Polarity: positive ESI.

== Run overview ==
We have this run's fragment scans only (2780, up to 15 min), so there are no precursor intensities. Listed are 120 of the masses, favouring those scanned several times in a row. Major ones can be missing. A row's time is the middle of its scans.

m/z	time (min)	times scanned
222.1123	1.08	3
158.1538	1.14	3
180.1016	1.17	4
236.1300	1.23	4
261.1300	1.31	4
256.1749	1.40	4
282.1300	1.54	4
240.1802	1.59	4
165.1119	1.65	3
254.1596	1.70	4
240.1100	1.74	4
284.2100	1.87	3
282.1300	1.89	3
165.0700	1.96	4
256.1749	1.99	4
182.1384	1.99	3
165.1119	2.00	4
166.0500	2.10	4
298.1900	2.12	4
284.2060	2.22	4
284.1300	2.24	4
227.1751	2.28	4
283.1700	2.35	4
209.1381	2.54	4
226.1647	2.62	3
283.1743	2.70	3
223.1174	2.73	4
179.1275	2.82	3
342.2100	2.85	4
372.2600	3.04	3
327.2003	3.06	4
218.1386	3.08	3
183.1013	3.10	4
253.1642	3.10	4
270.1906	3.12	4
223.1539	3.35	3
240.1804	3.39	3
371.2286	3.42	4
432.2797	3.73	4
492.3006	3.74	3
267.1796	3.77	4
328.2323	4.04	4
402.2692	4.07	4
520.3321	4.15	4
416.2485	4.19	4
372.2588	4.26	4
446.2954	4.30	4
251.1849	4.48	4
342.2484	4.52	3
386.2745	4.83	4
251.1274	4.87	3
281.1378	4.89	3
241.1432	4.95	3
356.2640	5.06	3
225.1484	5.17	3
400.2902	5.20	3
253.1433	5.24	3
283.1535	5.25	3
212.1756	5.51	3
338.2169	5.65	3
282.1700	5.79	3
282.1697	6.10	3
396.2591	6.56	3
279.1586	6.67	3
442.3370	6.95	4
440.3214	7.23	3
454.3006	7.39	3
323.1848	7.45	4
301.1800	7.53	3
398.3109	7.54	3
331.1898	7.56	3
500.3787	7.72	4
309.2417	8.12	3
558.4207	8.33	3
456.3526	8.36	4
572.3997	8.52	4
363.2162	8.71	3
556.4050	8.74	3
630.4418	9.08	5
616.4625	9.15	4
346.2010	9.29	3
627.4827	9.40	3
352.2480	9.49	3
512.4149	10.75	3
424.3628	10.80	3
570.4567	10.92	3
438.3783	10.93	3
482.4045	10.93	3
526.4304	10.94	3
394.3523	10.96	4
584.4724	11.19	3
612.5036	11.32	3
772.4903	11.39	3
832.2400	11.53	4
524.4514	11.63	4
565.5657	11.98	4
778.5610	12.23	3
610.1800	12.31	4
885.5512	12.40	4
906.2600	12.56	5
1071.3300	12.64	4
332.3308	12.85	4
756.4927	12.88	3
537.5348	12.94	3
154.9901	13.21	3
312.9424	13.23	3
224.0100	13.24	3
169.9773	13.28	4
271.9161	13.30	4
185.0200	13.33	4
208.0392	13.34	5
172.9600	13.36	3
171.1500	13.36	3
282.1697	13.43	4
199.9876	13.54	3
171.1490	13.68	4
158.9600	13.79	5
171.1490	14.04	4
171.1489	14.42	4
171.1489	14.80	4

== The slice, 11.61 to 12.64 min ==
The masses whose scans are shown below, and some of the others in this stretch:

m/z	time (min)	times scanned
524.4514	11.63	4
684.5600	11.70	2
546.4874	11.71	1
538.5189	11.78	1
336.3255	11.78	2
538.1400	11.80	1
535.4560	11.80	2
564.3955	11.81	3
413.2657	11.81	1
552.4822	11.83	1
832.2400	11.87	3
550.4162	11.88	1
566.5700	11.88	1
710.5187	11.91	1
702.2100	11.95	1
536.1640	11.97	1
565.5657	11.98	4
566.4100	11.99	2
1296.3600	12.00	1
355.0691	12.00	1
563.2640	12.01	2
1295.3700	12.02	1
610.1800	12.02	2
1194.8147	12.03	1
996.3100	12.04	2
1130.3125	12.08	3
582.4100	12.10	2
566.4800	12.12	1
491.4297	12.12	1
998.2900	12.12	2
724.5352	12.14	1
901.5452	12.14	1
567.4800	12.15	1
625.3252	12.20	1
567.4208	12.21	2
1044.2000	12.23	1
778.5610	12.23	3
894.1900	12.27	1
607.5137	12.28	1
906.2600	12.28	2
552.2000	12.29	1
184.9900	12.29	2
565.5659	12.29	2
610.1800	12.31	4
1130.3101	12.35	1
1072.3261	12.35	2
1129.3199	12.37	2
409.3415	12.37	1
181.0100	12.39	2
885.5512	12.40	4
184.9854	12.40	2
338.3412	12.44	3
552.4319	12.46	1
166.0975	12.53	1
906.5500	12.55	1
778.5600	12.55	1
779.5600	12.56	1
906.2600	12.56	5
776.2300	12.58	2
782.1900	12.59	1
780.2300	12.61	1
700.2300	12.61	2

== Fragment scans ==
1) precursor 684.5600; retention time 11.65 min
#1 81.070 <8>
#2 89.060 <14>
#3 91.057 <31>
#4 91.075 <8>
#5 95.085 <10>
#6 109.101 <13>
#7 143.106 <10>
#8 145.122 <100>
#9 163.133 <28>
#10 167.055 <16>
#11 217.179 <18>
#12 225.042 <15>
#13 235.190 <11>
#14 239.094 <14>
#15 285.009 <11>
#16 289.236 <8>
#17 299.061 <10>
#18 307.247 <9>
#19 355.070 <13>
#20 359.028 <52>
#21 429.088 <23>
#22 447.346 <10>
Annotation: Fragments with one fitting formula: 163.133 C8H19O3+, 145.122 C8H17O2+, 143.106 C8H15O2+, 109.101 C8H13+, 95.085 C7H11+, 91.075 C4H11O2+, 89.060 C4H9O2+, 81.070 C6H9+.

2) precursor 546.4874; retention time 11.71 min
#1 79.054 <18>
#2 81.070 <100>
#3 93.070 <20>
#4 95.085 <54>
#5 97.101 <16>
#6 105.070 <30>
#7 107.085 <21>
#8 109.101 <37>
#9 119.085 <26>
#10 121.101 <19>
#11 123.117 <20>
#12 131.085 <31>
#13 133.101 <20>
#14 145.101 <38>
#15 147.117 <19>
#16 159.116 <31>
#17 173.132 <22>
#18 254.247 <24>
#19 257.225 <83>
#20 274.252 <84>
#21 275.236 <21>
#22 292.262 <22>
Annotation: The ion is C35H64NO3+.
Peaks: 79.054 C6H7+ | 81.070 C6H9+ | 93.070 C7H9+ | 95.085 C7H11+ | 97.101 C7H13+ | 105.070 C8H9+ | 107.085 C8H11+ | 109.101 C8H13+ | 119.085 C9H11+ | 123.117 C9H15+ | 131.085 C10H11+ | 173.132 C13H17+ | 254.247 C16H32NO+ | 257.225 C19H29+ | 274.252 C19H32N+ | 275.236 C19H31O+

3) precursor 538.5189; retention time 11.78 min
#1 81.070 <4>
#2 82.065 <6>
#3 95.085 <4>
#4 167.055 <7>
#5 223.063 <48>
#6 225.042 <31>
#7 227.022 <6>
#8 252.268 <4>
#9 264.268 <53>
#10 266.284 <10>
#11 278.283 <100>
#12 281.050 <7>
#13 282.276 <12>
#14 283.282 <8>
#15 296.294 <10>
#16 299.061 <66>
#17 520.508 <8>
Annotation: Likely formula C34H67NO3 ([M+H]+, ion C34H68NO3+).

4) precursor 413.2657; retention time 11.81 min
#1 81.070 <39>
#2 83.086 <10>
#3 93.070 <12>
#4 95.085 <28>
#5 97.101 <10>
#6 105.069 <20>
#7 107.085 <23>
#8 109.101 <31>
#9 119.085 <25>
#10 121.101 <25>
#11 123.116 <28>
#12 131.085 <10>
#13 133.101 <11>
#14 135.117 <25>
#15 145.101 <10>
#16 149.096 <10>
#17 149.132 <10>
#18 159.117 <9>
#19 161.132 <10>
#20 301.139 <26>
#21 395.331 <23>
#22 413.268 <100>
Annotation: Fragments with one fitting formula: 161.132 C12H17+, 149.132 C11H17+, 149.096 C10H13O+, 135.117 C10H15+, 131.085 C10H11+, 123.116 C9H15+, 119.085 C9H11+, 109.101 C8H13+, 107.085 C8H11+, 105.069 C8H9+, 97.101 C7H13+, 95.085 C7H11+, 93.070 C7H9+, 83.086 C6H11+, 81.070 C6H9+. Candidate ion formulas, none certain: C19H42O7P+, score 0.23; C24H38NaO4+, score 0.09.

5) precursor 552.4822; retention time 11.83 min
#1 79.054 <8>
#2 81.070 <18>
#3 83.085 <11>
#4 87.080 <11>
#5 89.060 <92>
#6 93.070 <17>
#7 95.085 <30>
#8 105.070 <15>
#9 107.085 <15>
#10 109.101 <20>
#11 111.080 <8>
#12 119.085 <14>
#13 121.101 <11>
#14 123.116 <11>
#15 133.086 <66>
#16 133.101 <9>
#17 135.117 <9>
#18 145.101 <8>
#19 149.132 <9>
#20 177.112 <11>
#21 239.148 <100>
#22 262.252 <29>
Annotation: Ion formula probably C30H66NO7+.
Peaks: 79.054 C6H7+ | 81.070 C6H9+ | 83.085 C6H11+ | 87.080 C5H11O+ | 93.070 C7H9+ | 95.085 C7H11+ | 105.070 C8H9+ | 107.085 C8H11+ | 109.101 C8H13+ | 111.080 C7H11O+ | 119.085 C9H11+ | 123.116 C9H15+ | 135.117 C10H15+ | 149.132 C11H17+ | 239.148 C10H23O6+ | 262.252 C18H32N+

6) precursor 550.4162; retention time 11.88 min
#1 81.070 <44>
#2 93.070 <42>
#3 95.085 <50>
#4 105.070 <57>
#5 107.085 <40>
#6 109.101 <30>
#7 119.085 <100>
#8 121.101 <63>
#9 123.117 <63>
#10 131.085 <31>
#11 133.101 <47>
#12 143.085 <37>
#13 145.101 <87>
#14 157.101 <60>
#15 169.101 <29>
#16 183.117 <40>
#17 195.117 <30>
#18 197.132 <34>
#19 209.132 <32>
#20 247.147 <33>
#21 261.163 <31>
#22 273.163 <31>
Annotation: Fragments with one fitting formula: 169.101 C13H13+, 157.101 C12H13+, 143.085 C11H11+, 131.085 C10H11+, 123.117 C9H15+, 119.085 C9H11+, 109.101 C8H13+, 107.085 C8H11+, 105.070 C8H9+, 95.085 C7H11+, 93.070 C7H9+, 81.070 C6H9+.

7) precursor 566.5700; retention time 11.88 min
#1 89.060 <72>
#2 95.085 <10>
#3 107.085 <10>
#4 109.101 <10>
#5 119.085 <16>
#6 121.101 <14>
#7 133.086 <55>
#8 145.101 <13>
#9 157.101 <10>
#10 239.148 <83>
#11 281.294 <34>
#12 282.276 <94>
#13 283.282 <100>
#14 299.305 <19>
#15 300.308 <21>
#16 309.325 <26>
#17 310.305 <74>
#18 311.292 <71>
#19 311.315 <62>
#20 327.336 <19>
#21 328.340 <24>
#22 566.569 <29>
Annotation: The ion is C36H73N2O2+. The selected precursor is its M+1 isotope peak.

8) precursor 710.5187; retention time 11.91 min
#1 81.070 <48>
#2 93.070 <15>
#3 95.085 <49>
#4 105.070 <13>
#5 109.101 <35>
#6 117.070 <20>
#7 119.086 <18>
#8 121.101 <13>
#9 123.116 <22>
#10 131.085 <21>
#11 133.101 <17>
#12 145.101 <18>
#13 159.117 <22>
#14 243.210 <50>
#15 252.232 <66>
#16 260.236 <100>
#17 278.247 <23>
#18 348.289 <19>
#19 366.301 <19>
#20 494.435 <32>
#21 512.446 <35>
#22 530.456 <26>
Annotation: A weak lead: HexCer 34:4;O3, C40H71NO9, [M+H]+.
Peaks: 81.070 C6H9+ | 93.070 C7H9+ | 95.085 C7H11+ | 105.070 C8H9+ | 109.101 C8H13+ | 117.070 C9H9+ | 119.086 C9H11+ | 123.116 C9H15+ | 131.085 C10H11+ | 243.210 C18H27+ | 252.232 C16H30NO+ | 260.236 C18H30N+ | 278.247 C18H32NO+ | 348.289 C22H38NO2+ | 512.446 C34H58NO2+ | 530.456 C34H60NO3+

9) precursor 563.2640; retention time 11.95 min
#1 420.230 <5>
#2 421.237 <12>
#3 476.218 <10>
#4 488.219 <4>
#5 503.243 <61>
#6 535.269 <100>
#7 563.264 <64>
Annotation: Ion formula probably C34H35N4O4+. Likely class: Tetrapyrroles and derivatives.
Peaks: 503.243 C32H31N4O2+ | 535.269 C33H35N4O3+ | 563.264 C34H35N4O4+ (precursor)
Possible structures for C34H34N4O4 [M+H]+ (probability): C=CC1=C(C)c2cc3[nH]c(cc4nc(cc5[nH]c(cc1n2)c(C)c5CCC(=O)O)C(CCOC=O)=C4C)c(C)c3C=C: 20% | other: 80%

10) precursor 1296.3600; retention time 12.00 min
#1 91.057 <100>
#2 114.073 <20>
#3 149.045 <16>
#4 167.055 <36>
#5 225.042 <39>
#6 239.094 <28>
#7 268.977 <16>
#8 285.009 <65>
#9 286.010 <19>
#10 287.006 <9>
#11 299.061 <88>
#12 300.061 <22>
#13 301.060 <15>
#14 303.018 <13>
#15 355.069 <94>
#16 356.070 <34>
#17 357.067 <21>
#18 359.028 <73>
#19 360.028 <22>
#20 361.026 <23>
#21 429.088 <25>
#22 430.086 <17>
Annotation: Reads as siloxane background ion.

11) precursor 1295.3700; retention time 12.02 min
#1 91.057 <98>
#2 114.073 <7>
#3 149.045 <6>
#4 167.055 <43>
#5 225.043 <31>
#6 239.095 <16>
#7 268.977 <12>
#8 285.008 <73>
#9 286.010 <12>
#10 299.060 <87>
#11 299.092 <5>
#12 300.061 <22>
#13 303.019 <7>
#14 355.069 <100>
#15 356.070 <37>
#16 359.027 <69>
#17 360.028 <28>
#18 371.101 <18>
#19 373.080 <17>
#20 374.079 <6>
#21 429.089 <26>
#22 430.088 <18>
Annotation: Reads as siloxane background ion.

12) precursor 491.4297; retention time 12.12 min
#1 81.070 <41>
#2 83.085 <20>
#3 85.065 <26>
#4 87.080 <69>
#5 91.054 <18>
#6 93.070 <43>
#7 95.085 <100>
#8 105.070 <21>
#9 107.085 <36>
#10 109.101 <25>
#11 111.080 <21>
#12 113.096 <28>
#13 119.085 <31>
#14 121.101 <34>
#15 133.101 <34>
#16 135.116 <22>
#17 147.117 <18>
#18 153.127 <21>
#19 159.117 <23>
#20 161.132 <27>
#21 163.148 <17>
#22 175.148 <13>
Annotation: Candidate ion formulas, none certain: C28H59O6+, score 0.76. Top candidate: [M+H]+ of C28H58O6. Assuming C28H59O6+: assigned ions: 175.148 C13H19+, 163.148 C12H19+, 161.132 C12H17+, 153.127 C10H17O+, 135.116 C10H15+, 119.085 C9H11+, 113.096 C7H13O+, 111.080 C7H11O+, 109.101 C8H13+, 107.085 C8H11+, 105.070 C8H9+, 95.085 C7H11+, 93.070 C7H9+, 91.054 C7H7+, 87.080 C5H11O+, 85.065 C5H9O+, 83.085 C6H11+, 81.070 C6H9+.

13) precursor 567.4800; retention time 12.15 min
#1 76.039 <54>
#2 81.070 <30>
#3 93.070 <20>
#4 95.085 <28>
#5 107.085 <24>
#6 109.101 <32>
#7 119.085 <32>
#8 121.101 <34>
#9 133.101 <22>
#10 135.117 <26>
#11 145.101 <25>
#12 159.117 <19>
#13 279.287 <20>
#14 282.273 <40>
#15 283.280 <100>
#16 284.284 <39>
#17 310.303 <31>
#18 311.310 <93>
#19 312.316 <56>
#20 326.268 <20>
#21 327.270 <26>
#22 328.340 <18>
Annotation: Fragments with one fitting formula: 135.117 C10H15+, 119.085 C9H11+, 109.101 C8H13+, 107.085 C8H11+, 95.085 C7H11+, 93.070 C7H9+, 81.070 C6H9+, 76.039 C2H6NO2+.

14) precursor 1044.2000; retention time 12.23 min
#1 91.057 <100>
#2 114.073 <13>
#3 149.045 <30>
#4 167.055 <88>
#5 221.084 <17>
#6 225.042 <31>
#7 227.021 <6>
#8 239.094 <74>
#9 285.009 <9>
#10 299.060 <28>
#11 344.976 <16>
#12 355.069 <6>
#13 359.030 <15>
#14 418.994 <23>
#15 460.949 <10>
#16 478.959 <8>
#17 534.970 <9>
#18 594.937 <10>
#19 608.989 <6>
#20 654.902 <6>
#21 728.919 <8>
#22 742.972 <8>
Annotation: Reads as siloxane background ion.

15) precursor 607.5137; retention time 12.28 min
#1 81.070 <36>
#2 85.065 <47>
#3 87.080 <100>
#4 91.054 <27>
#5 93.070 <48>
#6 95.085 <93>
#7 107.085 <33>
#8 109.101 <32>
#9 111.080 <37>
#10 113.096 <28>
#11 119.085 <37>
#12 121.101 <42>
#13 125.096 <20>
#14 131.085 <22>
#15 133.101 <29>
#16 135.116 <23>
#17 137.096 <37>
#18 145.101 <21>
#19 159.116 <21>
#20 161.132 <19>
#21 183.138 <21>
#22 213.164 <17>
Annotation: Candidate ion formulas, none certain: C34H71O8+, score 0.68. Top candidate: [M+H]+ of C34H70O8. Assuming C34H71O8+: assigned ions: 213.164 C16H21+, 183.138 C11H19O2+, 161.132 C12H17+, 137.096 C9H13O+, 135.116 C10H15+, 131.085 C10H11+, 125.096 C8H13O+, 119.085 C9H11+, 113.096 C7H13O+, 111.080 C7H11O+, 109.101 C8H13+, 107.085 C8H11+, 95.085 C7H11+, 93.070 C7H9+, 91.054 C7H7+, 87.080 C5H11O+, 85.065 C5H9O+, 81.070 C6H9+.

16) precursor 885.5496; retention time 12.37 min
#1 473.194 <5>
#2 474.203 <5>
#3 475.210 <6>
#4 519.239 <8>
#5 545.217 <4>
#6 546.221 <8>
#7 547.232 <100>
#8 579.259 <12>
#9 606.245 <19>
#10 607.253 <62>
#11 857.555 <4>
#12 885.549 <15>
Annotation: Tentatively Pheophytin-b, C=Cc1c(C)c2cc3nc(c4c5[nH]c(cc6nc(cc1[nH]2)C(C=O)=C6CC)c(C)c5C(=O)C4C(=O)OC)C(CCC(=O)OCC=C(C)CCCC(C)CCCC(C)CCCC(C)C)C3C or a related isomer (C55H72N4O6, [M+H]+). Likely class: Tetrapyrroles and derivatives.
Peaks: 473.194 C29H29O6+ | 475.210 C29H31O6+ | 519.239 C32H31N4O3+ | 545.217 C33H29N4O4+ | 547.232 C33H31N4O4+ | 579.259 C34H35N4O5+ | 606.245 C35H34N4O6+• | 607.253 C35H35N4O6+ | 857.555 C54H73N4O5+ | 885.549 C55H73N4O6+ (precursor)

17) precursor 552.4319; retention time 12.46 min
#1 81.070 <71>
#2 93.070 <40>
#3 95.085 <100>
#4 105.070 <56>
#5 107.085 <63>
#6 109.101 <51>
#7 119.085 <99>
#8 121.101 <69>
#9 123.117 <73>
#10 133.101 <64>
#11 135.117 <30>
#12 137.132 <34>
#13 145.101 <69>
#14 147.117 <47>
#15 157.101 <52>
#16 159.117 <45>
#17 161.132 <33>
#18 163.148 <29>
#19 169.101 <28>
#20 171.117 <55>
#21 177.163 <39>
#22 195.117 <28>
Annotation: Fragments with one fitting formula: 171.117 C13H15+, 169.101 C13H13+, 163.148 C12H19+, 161.132 C12H17+, 157.101 C12H13+, 137.132 C10H17+, 135.117 C10H15+, 123.117 C9H15+, 119.085 C9H11+, 109.101 C8H13+, 107.085 C8H11+, 105.070 C8H9+, 95.085 C7H11+, 93.070 C7H9+, 81.070 C6H9+.

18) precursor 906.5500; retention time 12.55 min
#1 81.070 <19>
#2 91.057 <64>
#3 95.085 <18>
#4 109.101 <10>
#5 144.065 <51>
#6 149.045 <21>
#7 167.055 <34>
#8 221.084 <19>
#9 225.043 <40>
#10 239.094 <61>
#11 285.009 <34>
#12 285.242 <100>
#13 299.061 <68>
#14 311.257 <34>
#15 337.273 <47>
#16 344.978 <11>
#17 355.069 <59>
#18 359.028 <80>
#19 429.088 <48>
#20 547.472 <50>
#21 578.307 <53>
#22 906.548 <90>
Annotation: Reads as siloxane background ion.

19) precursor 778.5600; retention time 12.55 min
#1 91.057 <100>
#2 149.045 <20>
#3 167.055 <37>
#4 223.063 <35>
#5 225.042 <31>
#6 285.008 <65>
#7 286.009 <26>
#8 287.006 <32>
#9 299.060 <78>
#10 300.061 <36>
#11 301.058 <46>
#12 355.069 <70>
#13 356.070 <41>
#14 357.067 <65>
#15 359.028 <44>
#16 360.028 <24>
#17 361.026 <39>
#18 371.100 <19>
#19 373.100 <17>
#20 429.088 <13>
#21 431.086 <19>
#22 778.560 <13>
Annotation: Fragments with one fitting formula: 149.045 C5H9O5+.

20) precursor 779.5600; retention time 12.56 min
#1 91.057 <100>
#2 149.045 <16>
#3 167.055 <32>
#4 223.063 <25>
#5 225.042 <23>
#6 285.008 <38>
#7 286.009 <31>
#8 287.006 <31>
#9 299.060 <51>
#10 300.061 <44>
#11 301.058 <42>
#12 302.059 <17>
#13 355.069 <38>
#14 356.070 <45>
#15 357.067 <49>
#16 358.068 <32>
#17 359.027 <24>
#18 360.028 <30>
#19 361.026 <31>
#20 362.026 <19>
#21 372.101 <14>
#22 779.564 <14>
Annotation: Fragments with one fitting formula: 149.045 C5H9O5+.

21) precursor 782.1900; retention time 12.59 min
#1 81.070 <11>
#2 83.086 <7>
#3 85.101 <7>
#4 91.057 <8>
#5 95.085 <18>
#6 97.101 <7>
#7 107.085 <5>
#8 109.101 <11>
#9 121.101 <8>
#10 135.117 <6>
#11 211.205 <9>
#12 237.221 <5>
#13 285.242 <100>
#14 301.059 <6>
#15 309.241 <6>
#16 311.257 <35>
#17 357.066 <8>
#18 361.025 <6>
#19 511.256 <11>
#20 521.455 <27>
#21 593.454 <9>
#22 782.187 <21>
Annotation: Fragments with one fitting formula: 135.117 C10H15+, 109.101 C8H13+, 107.085 C8H11+, 97.101 C7H13+, 95.085 C7H11+, 85.101 C6H13+, 83.086 C6H11+, 81.070 C6H9+.

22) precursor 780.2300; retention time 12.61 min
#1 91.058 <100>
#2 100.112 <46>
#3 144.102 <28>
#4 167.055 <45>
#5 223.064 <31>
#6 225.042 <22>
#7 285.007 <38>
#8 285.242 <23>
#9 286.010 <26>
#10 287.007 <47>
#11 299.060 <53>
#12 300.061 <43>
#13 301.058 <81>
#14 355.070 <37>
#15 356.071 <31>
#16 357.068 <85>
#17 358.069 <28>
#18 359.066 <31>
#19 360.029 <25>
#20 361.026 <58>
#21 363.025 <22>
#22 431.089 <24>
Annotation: Fragments with one fitting formula: 144.102 C7H14NO2+, 100.112 C6H14N+.

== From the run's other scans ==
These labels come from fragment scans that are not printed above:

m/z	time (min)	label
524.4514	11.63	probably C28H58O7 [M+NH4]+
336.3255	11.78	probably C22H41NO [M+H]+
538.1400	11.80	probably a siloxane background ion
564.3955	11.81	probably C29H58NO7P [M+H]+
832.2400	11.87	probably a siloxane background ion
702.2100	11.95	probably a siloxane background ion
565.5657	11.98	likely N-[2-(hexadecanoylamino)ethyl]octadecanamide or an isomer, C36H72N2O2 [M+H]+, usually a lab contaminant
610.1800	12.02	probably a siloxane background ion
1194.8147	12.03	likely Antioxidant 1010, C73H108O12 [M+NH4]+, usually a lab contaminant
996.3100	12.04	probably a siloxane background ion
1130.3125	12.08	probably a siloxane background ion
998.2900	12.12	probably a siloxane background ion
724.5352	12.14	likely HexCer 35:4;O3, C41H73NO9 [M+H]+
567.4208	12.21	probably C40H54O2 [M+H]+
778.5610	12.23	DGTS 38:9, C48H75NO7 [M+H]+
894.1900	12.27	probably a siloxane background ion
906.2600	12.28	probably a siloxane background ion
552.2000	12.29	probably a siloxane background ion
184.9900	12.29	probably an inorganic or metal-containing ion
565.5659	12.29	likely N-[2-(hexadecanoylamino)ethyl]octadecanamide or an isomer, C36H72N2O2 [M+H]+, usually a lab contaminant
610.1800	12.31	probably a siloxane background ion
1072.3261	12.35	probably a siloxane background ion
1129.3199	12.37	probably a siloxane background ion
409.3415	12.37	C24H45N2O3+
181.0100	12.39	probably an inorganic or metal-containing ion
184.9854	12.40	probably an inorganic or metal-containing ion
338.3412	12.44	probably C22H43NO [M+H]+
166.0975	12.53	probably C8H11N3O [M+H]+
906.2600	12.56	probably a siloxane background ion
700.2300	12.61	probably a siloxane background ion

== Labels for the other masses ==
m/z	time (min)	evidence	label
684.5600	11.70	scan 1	unknown
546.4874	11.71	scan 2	C35H64NO3+
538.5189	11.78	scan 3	probably C34H67NO3 [M+H]+
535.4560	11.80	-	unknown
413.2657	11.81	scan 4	unknown
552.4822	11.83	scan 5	tentatively C30H66NO7+
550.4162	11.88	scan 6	unknown
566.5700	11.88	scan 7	perhaps an isotope peak of C36H73N2O2+
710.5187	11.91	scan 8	tentatively HexCer 34:4;O3, C40H71NO9 [M+H]+
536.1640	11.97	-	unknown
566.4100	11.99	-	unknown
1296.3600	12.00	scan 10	probably a siloxane background ion
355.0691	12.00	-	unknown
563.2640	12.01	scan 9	tentatively C34H35N4O4+
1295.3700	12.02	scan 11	probably a siloxane background ion
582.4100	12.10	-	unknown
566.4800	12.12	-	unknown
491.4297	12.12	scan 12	unknown
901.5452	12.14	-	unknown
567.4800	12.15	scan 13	unknown
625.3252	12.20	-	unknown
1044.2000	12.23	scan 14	probably a siloxane background ion
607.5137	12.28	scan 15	unknown
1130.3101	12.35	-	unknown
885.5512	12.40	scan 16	tentatively Pheophytin-b or an isomer, C55H72N4O6 [M+H]+
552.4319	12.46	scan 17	unknown
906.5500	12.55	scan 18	probably a siloxane background ion
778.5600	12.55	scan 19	unknown
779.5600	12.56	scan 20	unknown
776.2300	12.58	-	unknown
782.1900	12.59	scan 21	unknown
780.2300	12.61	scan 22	unknown